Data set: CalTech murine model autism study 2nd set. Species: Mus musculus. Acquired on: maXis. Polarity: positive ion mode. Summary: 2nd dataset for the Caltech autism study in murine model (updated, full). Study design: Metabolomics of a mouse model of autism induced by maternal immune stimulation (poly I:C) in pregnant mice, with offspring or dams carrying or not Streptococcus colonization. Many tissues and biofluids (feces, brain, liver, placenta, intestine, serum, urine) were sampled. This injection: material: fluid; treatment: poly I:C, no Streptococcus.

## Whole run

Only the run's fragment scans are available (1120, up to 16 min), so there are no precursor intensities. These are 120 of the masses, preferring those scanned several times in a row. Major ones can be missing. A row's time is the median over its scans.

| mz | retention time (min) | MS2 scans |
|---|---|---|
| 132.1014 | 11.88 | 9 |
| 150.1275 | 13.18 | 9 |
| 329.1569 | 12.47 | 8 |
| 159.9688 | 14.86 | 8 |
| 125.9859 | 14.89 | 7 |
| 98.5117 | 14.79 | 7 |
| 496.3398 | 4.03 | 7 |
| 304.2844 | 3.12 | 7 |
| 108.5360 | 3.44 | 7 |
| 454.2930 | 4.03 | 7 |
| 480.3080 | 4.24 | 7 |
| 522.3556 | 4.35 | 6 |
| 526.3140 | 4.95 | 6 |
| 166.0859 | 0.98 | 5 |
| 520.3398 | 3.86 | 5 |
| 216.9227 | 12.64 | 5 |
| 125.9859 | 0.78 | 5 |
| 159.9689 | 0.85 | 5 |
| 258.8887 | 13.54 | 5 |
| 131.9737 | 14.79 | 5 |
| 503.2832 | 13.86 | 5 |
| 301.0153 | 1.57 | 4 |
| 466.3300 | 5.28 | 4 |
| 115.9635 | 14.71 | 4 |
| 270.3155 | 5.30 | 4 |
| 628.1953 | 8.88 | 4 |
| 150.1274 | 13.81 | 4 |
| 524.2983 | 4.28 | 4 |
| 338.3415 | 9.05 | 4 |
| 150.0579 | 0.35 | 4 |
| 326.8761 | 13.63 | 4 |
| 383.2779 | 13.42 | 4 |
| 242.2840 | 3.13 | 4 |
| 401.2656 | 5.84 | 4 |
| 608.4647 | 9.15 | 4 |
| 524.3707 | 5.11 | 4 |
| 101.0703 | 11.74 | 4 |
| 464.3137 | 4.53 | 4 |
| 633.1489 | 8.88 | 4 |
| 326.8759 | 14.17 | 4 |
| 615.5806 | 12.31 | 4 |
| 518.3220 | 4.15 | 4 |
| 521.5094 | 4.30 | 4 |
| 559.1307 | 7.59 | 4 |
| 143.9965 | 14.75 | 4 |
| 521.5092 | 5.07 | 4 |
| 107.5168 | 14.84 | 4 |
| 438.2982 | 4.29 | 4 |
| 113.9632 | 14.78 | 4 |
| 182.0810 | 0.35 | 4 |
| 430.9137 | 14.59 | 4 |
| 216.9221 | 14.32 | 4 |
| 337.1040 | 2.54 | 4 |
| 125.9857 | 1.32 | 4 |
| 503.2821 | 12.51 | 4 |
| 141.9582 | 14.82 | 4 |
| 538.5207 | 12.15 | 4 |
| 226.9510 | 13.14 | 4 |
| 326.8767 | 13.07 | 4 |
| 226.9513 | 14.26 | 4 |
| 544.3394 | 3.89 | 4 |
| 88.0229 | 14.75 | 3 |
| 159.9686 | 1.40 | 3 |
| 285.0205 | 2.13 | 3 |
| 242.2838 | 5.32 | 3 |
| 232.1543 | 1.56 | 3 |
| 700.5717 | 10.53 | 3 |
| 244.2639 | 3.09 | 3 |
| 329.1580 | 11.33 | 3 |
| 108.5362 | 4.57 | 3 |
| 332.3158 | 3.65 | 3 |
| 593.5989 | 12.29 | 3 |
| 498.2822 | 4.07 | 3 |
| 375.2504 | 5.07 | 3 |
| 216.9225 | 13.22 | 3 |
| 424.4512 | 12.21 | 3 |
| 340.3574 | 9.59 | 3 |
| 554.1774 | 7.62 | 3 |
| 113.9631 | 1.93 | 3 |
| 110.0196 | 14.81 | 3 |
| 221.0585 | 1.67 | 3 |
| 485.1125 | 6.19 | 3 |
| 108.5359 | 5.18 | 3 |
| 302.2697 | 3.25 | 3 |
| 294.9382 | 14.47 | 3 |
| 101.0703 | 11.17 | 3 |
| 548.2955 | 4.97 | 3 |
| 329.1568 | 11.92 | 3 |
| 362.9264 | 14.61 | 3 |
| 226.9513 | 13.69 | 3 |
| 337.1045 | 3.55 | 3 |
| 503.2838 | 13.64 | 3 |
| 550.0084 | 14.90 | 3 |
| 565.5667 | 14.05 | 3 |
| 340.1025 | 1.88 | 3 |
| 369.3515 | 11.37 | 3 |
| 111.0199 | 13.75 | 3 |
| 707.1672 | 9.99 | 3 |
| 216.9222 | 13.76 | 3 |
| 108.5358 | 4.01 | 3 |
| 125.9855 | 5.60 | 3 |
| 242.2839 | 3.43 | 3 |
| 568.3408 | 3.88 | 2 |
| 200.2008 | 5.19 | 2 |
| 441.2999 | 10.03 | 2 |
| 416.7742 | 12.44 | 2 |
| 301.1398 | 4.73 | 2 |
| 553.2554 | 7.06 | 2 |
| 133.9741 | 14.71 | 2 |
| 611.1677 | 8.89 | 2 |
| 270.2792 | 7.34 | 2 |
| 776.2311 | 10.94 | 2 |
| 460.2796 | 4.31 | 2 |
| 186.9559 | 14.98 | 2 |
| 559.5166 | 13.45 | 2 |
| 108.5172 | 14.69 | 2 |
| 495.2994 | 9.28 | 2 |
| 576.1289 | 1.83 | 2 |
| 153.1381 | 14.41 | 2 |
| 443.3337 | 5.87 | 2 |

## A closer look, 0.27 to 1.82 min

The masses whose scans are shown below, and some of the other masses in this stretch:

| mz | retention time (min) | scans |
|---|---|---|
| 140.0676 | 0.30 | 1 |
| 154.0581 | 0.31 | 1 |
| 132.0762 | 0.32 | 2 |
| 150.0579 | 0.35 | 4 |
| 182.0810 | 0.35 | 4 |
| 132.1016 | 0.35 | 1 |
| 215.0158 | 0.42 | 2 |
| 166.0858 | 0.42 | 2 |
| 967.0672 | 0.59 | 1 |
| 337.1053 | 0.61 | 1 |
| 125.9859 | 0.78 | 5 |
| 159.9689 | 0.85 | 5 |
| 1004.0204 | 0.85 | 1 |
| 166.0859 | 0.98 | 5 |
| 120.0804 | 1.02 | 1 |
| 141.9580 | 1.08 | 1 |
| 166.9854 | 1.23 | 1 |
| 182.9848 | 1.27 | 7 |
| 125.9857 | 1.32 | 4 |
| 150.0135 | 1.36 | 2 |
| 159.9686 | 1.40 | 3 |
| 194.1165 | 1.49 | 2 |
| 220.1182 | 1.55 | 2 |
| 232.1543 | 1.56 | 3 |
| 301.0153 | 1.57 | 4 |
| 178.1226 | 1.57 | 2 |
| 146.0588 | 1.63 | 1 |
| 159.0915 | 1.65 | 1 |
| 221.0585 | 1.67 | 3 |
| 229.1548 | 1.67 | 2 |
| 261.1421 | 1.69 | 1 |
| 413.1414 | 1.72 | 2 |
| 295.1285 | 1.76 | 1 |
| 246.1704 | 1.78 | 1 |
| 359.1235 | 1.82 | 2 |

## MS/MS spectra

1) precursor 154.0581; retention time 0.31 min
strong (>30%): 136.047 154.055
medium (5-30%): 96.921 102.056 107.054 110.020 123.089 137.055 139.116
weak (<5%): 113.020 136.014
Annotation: Precursor loses H2O to 136.047. Ranked ion formulas (unconfirmed): C4H9N3NaO2+ 0.09. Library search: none.

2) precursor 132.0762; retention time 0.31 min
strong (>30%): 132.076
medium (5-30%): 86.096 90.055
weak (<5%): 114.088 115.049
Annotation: [M+H]+ of C4H9N3O2: Creatine, CN(CC(=O)O)C(=N)N. Confidence 0.92.
Possible structures for C4H9N3O2 [M+H]+ (probability):
Creatine, CN(CC(=O)O)C(=N)N, p=0.92
not listed, p=0.08
Assigned peaks:
90.055 C3H8NO2+
132.076 C4H10N3O2+ precursor

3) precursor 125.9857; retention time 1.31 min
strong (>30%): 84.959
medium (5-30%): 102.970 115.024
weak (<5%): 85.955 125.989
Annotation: Probably not a sample metabolite as such: calcium adduct ion, CaC3H4NO2+. This scan alone may not settle the call. Confidence 0.87.

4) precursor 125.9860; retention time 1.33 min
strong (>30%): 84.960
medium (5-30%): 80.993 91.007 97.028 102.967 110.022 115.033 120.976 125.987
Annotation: Probably not a sample metabolite as such: calcium adduct ion, CaC3H4NO2+. This scan alone may not settle the call. Confidence 0.87.

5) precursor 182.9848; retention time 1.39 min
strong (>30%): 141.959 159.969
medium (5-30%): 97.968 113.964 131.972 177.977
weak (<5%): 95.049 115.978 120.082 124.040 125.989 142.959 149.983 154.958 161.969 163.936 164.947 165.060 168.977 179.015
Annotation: Likely inorganic or metal-containing ion. Confidence 0.80.

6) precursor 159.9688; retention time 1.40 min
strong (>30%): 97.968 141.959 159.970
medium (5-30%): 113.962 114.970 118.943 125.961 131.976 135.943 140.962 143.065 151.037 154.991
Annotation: Likely inorganic or metal-containing ion. Confidence 0.80.

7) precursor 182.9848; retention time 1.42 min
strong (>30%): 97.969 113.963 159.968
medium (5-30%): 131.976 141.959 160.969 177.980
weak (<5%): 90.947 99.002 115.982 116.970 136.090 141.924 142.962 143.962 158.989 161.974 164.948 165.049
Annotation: Likely inorganic or metal-containing ion. Confidence 0.80.

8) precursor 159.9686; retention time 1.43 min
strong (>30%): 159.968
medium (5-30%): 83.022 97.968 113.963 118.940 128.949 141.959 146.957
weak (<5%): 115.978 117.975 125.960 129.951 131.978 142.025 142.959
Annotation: Likely inorganic or metal-containing ion. Confidence 0.80.

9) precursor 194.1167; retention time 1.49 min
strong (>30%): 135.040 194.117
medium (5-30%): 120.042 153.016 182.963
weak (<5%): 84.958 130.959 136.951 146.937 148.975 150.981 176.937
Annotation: Composition C11H16NO2+; not identified further. This scan alone may not settle the call.

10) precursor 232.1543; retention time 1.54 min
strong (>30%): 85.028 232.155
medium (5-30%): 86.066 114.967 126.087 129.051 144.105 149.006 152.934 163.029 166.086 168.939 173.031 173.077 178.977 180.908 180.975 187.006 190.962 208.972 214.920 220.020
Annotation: Tentative composition C11H22NO4+.

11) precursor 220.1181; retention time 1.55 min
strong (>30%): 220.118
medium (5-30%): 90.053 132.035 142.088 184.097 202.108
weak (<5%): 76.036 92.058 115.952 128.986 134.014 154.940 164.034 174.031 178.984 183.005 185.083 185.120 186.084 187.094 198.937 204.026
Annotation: [M+H]+ of C9H17NO5; a weak lead is pantothenic acid, CC(C)(CO)C(O)C(=O)NCCC(=O)O or something close to it.

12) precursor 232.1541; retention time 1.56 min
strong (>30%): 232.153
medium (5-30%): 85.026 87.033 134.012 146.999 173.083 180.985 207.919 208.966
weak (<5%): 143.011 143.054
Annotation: Tentative composition C11H22NO4+.

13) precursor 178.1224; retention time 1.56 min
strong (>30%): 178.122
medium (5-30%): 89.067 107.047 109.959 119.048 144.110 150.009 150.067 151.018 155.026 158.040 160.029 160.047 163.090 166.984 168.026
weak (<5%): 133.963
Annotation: Tentative composition C11H16NO+. This scan alone may not settle the call.

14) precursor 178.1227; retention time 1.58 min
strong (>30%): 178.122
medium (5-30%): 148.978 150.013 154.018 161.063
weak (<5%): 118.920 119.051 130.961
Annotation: Tentative composition C11H16NO+. This scan alone may not settle the call.

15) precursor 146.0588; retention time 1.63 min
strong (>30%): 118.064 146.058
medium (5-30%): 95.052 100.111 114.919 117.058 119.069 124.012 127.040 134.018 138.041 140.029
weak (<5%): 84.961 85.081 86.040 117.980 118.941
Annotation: Precursor loses CO to 118.064. Formula: undetermined. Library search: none.

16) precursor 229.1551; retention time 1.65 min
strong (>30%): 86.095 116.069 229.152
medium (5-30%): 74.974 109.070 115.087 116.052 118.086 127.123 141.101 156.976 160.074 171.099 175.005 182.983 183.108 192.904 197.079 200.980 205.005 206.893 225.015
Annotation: Formula: undetermined. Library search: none.

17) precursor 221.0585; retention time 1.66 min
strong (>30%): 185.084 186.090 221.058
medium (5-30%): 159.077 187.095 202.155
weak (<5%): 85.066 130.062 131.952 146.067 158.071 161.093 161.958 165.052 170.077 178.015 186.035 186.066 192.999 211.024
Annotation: C10H10ClN4+; most likely C10H9ClN4 as [M+H]+. No structure assigned. This scan alone may not settle the call. Confidence 0.91.
Possible structures for C10H9ClN4 [M+H]+ (probability):
4-N-(6-chloropyridazin-3-yl)benzene-1,4-diamine, Nc1ccc(Nc2ccc(Cl)nn2)cc1, p=0.26
4-N-(5-chloropyrimidin-2-yl)benzene-1,4-diamine, Nc1ccc(Nc2ncc(Cl)cn2)cc1, p=0.04
Nc1ccc(Nc2nccc(Cl)n2)cc1 (in silico), p=0.03
not listed, p=0.67
Assigned peaks:
158.071 C9H8N3+
185.084 C10H9N4+
186.090 C10H10N4+•
221.058 C10H10ClN4+ precursor

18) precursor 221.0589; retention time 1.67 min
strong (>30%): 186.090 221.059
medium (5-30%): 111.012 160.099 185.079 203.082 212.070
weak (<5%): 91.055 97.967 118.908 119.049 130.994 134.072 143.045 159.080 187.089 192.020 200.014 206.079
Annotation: Composition C10H10ClN4+; not identified further. This scan alone may not settle the call.

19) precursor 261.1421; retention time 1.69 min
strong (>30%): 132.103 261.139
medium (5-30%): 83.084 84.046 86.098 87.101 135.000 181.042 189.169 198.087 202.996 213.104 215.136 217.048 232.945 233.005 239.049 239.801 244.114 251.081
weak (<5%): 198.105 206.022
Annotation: Precursor loses CH2O2 to 215.136. Formula: undetermined. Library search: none.

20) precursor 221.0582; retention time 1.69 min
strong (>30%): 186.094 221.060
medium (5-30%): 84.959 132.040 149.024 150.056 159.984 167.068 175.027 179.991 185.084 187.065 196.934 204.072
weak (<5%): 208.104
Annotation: Composition C10H10ClN4+; not identified further. This scan alone may not settle the call. Much of the strong signal is not assigned to this ion.

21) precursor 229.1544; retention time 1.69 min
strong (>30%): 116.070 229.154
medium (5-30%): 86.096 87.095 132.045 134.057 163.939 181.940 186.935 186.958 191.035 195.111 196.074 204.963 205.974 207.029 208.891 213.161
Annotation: C11H21N2O3+; most likely C11H20N2O3 as [M+H]+. No structure assigned.

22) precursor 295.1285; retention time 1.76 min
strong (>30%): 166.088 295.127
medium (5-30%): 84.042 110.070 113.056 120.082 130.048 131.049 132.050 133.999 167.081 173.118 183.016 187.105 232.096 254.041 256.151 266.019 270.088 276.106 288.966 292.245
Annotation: Tentatively Glutamylphenylalanine, NC(CCC(=O)NC(Cc1ccccc1)C(=O)O)C(=O)O (C14H18N2O5, [M+H]+). Confidence 0.56.
Possible structures for C14H18N2O5 [M+H]+ (probability):
Glutamylphenylalanine, NC(CCC(=O)NC(Cc1ccccc1)C(=O)O)C(=O)O, p=0.56
4-amino-4-[(1-carboxy-2-phenylethyl)carbamoyl]butanoic acid, NC(CCC(=O)O)C(=O)NC(Cc1ccccc1)C(=O)O, p=0.03
not listed, p=0.41
Assigned peaks:
120.082 C8H10N+
131.049 C9H7O+
166.088 C9H12NO2+
167.081 C8H11N2O2+
232.096 C13H14NO3+
295.127 C14H19N2O5+ precursor

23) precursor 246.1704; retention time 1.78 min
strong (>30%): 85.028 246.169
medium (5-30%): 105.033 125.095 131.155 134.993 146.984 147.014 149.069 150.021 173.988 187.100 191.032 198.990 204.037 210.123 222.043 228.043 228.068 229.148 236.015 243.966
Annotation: Tentative composition C12H24NO4+.

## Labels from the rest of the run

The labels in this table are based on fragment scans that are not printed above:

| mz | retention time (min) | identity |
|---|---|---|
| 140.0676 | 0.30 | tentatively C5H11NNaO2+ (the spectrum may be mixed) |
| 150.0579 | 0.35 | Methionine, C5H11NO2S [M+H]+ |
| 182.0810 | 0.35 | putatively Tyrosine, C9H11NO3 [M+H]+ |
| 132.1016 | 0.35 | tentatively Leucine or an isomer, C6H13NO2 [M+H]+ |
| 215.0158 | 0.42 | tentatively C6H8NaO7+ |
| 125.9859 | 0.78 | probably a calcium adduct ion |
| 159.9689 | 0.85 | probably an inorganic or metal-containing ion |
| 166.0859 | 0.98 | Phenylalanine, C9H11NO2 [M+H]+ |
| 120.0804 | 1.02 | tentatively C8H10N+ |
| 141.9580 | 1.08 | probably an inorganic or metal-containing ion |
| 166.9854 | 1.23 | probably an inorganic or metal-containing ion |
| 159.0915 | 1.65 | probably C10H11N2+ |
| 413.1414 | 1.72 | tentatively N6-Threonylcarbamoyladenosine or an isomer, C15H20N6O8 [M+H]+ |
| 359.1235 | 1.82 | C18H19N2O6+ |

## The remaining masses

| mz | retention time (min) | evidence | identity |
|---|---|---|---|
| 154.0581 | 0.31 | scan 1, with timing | probably [M+Na]+ of the molecule that gives 132.0762 (Creatine) |
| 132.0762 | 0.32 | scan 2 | Creatine, C4H9N3O2 [M+H]+ |
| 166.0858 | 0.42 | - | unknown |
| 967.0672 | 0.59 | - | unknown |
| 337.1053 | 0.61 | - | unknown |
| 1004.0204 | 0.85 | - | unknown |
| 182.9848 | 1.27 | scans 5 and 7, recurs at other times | probably an inorganic or metal-containing ion (perhaps background, or a peak's tail) |
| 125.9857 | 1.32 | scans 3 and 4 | probably a calcium adduct ion |
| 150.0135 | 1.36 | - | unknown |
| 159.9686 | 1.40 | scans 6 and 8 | probably an inorganic or metal-containing ion |
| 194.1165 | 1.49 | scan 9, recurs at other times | probably C11H16NO2+ (perhaps background, or a peak's tail) |
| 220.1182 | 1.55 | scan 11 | tentatively pantothenic acid or an isomer, C9H17NO5 [M+H]+ |
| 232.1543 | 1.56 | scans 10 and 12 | tentatively C11H22NO4+ |
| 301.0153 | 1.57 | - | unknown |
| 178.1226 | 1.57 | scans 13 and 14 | tentatively C11H16NO+ |
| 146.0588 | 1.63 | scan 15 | unknown |
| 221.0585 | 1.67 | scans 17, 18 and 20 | probably C10H9ClN4 [M+H]+ |
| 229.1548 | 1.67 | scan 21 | probably C11H20N2O3 [M+H]+ |
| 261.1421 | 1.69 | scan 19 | unknown |
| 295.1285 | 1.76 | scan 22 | tentatively Glutamylphenylalanine, C14H18N2O5 [M+H]+ |
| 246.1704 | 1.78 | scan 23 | tentatively C12H24NO4+ |

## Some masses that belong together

- At 0.32 min, 2 masses probably come from one molecule, Creatine (C4H9N3O2): 132.0762 [M+H]+ and 154.0581 [M+Na]+.